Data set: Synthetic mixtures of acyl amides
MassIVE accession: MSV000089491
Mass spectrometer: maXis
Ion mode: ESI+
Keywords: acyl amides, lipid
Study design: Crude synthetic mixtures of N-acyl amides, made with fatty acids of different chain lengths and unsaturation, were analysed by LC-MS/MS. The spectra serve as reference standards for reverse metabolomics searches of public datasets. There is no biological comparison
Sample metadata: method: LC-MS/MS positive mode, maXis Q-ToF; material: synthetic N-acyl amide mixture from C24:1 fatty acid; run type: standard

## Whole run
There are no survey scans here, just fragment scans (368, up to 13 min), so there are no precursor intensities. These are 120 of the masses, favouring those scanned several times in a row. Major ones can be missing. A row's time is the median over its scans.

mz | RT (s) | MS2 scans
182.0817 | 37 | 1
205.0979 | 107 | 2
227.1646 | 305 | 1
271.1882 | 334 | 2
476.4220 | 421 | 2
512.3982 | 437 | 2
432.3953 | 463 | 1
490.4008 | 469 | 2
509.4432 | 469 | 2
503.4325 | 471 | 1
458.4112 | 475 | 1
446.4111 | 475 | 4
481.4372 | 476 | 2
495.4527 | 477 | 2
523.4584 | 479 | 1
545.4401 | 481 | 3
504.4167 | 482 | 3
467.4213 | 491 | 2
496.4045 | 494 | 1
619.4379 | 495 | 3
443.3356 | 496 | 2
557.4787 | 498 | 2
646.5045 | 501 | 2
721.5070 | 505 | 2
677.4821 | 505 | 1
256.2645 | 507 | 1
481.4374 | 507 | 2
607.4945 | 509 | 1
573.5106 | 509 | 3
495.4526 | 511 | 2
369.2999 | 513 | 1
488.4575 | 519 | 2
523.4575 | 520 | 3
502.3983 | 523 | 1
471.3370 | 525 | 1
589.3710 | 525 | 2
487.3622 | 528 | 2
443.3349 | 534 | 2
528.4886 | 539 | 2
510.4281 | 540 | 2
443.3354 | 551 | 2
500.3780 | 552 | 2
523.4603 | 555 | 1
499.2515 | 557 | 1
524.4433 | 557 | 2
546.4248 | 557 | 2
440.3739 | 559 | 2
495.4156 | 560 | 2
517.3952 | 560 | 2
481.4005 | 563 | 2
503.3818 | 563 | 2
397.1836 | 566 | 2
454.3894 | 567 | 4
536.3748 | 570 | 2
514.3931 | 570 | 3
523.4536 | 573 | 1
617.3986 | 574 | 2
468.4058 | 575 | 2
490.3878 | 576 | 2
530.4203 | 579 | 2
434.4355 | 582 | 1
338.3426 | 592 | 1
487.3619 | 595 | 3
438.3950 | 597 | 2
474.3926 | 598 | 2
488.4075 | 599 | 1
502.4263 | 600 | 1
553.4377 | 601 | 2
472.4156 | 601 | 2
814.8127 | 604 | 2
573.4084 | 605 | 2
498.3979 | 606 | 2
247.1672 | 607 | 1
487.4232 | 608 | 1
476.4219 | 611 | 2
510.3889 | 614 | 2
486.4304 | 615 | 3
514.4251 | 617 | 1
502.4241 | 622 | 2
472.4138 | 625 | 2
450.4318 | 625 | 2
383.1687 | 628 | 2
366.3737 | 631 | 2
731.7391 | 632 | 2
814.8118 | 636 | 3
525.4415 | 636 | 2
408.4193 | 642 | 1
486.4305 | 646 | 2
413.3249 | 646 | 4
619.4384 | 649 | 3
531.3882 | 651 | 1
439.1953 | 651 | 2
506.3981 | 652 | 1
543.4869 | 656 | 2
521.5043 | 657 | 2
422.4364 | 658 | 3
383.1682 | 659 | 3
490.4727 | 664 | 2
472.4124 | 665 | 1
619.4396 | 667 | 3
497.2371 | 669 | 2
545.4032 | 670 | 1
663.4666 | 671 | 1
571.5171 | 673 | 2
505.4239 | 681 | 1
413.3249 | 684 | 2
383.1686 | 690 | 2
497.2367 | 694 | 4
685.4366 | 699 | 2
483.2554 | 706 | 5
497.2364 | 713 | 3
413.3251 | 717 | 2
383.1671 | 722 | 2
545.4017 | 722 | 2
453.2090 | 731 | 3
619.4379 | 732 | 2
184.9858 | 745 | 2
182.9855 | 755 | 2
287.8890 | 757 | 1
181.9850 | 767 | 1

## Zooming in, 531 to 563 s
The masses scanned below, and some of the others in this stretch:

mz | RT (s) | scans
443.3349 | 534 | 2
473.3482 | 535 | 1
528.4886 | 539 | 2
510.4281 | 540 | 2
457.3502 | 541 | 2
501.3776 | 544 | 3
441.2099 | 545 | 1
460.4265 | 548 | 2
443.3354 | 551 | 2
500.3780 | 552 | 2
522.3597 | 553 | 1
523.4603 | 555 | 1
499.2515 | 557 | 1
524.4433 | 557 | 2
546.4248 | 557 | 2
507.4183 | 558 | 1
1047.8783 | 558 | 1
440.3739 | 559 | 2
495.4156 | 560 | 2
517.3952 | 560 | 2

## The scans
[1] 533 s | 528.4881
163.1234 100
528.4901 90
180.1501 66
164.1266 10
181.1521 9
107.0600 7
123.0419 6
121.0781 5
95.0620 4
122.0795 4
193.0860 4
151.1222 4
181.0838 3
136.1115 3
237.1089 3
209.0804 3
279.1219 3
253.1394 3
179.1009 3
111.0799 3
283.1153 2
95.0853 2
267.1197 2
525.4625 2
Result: Tentative composition C34H62N3O+. A better scan would help confirm this.
Peak formulas, by exact mass: 528.4901 precursor; 180.1501 C10H18N3+; 163.1234 C10H15N2+; 107.0600 C6H7N2+

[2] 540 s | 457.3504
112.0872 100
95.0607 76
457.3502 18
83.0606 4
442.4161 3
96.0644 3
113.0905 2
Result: Small ions: 112.0872 C5H10N3+, 95.0607 C5H7N2+. Tentative formulas, best first: C22H45N6O4+ 0.14. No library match.

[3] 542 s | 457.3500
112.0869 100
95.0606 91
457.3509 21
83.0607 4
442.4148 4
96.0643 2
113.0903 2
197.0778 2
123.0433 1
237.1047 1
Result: Small ions: 112.0869 C5H10N3+, 95.0606 C5H7N2+. Tentative formulas, best first: C22H45N6O4+ 0.15. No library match.

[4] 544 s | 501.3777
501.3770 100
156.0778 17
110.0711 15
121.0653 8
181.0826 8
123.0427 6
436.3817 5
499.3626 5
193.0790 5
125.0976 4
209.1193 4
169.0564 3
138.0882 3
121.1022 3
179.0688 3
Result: Small ions: 121.1022 C9H13+, 121.0653 C8H9O+, 110.0711 C5H8N3+. Often a marker: 110.0711 (histidine immonium); isomers are possible. No confident formula. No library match.

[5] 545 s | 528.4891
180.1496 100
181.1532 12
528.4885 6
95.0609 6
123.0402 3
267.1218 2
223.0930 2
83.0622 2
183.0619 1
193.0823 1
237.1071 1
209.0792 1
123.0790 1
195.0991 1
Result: Tentative composition C34H62N3O+.
Peak formulas, by exact mass: 528.4885 precursor; 180.1496 C10H18N3+; 95.0609 C5H7N2+

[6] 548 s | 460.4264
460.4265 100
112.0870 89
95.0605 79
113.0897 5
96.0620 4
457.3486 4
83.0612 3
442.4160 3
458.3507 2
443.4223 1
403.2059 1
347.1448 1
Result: C29H54N3O+; most likely C29H53N3O as [M+H]+. No structure assigned. Likely class: Fatty Acyls. A better scan would help confirm this.
Ranked candidates for C29H53N3O [M+H]+: 16% C=CCCCCCCCCCCCCCCCCCCCCCC(=O)NCCc1ncc[nH]1 (in silico); 84% something else
Peak formulas, by exact mass: 460.4265 precursor; 112.0870 C5H10N3+; 95.0605 C5H7N2+

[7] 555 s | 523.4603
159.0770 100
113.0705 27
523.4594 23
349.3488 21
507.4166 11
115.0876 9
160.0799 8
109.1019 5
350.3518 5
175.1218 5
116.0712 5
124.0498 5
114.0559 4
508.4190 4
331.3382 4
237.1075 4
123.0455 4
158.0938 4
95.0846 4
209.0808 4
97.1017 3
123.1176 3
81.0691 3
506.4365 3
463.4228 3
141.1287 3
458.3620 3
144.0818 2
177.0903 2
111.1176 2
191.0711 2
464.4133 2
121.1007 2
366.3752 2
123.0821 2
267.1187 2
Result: Tentative composition C30H59N4O3+.
Peak formulas, by exact mass: 523.4594 precursor; 349.3488 C24H45O+; 159.0770 C6H11N2O3+; 124.0498 C5H6N3O+; 116.0712 C5H10NO2+; 115.0876 C5H11N2O+; 114.0559 C5H8NO2+; 113.0705 C5H9N2O+; 109.1019 C8H13+

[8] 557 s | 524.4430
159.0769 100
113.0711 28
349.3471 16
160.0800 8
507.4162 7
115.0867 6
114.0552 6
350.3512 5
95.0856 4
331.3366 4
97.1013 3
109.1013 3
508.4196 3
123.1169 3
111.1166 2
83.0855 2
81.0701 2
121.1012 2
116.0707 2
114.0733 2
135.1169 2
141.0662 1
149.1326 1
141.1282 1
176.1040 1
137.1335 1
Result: Ion formula C30H58N3O4+; adduct and structure open. Likely class: Carboxylic acids and derivatives.
Peak formulas, by exact mass: 507.4162 C30H55N2O4+ loss of NH3; 349.3471 C24H45O+; 159.0769 C6H11N2O3+; 115.0867 C5H11N2O+; 114.0552 C5H8NO2+; 113.0711 C5H9N2O+

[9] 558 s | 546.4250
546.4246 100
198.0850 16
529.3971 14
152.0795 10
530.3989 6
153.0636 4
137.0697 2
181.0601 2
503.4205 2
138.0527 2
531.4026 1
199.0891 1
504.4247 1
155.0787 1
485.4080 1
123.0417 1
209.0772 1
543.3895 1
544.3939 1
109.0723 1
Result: C30H57N3NaO4+; most likely C30H57N3O4 as [M+Na]+. No structure assigned.
Peak formulas, by exact mass: 546.4246 precursor; 529.3971 C30H54N2NaO4+ loss of NH3; 503.4205 C29H56N2NaO3+ loss of HNCO; 485.4080 C29H54N2NaO2+ loss of CH3NO2; 198.0850 C6H13N3NaO3+; 181.0601 C8H9N2O3+; 155.0787 C5H12N2NaO2+; 153.0636 C5H10N2NaO2+; 152.0795 C5H11N3NaO+; 138.0527 C5H9NNaO2+; 137.0697 C5H10N2NaO+

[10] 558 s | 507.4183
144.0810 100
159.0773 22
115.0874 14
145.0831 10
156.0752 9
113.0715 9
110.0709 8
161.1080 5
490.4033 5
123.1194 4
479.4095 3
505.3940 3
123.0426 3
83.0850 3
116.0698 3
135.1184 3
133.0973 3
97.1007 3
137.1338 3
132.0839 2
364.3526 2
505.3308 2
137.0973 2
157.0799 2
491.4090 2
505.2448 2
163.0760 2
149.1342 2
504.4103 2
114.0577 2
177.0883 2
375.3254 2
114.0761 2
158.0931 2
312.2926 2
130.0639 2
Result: Small ions: 161.1080 C10H13N2+, 144.0810 C10H10N+, 115.0874 C5H11N2O+, 113.0715 C5H9N2O+, 110.0709 C5H8N3+. Tentative formulas, best first: C30H55N2O4+ 0.46. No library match.

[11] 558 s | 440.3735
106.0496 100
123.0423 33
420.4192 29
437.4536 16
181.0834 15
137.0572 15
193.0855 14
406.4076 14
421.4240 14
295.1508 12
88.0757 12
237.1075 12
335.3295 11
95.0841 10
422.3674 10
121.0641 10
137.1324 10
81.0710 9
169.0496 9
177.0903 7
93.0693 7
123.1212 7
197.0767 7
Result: Ion formula C26H50NO4+; adduct and structure open.

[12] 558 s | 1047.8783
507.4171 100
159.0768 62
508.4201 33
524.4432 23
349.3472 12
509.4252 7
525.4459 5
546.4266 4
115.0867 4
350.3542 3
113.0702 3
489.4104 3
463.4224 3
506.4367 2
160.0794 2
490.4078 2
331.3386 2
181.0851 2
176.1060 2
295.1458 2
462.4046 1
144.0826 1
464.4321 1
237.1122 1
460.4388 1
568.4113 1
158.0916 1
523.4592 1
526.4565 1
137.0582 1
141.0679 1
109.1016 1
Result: Comes out with scan 9, and together they fit one molecule, C30H57N3O4, as [M+Na]+ there and [2M+H]+ here. That would make the ion C60H115N6O8+.
Peak formulas, by exact mass: 349.3472 C24H45O+; 159.0768 C6H11N2O3+

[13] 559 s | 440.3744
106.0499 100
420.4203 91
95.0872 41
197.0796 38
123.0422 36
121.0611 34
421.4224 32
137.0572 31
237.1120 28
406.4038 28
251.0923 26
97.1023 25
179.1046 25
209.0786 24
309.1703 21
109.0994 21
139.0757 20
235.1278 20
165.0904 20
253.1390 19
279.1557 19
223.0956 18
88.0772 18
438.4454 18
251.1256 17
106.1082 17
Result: Tentative composition C26H50NO4+. Some main peaks are unassigned, so the spectrum may be mixed.

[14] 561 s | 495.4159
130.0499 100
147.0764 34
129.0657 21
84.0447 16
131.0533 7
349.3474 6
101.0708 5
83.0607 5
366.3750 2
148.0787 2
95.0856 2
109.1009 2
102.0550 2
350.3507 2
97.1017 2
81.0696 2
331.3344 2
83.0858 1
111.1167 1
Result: C29H55N2O4+; most likely C29H54N2O4 as [M+H]+. No structure assigned. Likely class: Carboxylic acids and derivatives.
Peak formulas, by exact mass: 349.3474 C24H45O+; 147.0764 C5H11N2O3+; 130.0499 C5H8NO3+; 129.0657 C5H9N2O2+; 101.0708 C4H9N2O+; 84.0447 C4H6NO+; 83.0607 C4H7N2+

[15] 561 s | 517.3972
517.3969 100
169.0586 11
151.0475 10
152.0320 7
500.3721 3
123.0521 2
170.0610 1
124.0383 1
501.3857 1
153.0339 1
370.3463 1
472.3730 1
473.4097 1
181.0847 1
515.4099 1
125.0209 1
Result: C29H54N2NaO4+; most likely C29H54N2O4 as [M+Na]+. No structure assigned. This ion alone may not settle the call.
Peak formulas, by exact mass: 517.3969 precursor; 500.3721 C29H51NNaO4+ loss of NH3; 473.4097 C28H54N2NaO2+ loss of CO2; 181.0847 C8H14NaO3+; 169.0586 C5H10N2NaO3+; 152.0320 C5H7NNaO3+; 151.0475 C5H8N2NaO2+; 125.0209 C4H6NaO3+

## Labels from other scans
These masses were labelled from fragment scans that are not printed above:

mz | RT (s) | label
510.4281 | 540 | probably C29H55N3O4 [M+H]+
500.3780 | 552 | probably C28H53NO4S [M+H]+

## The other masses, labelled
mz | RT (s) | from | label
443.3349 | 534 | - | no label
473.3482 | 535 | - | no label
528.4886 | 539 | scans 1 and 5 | tentatively C34H62N3O+
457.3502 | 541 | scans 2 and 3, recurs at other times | no label (perhaps background, or a peak's tail)
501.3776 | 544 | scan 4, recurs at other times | no label (perhaps background, or a peak's tail)
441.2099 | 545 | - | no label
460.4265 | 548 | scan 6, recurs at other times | probably C29H53N3O [M+H]+ (perhaps background, or a peak's tail)
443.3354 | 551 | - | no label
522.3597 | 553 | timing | probably [M+Na]+ of the molecule that gives 500.3780 (C28H53NO4S)
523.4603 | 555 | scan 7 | tentatively C30H59N4O3+
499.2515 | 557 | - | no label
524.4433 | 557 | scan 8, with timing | probably [M+H]+ of the molecule that gives 546.4248 (C30H57N3O4)
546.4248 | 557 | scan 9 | probably C30H57N3O4 [M+Na]+
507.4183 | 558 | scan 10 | no label
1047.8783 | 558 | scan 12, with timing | probably [2M+H]+ of the molecule that gives 546.4248 (C30H57N3O4)
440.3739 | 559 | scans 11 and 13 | probably C26H50NO4+
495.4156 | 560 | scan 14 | probably C29H54N2O4 [M+H]+
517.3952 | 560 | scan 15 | probably C29H54N2O4 [M+Na]+

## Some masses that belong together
- At 552 s, 2 masses probably come from one molecule, C28H53NO4S: 500.3780 [M+H]+ and 522.3597 [M+Na]+.
- At 557 s, 3 masses probably come from one molecule, C30H57N3O4: 546.4248 [M+Na]+, 524.4433 [M+H]+ and 1047.8783 [2M+H]+.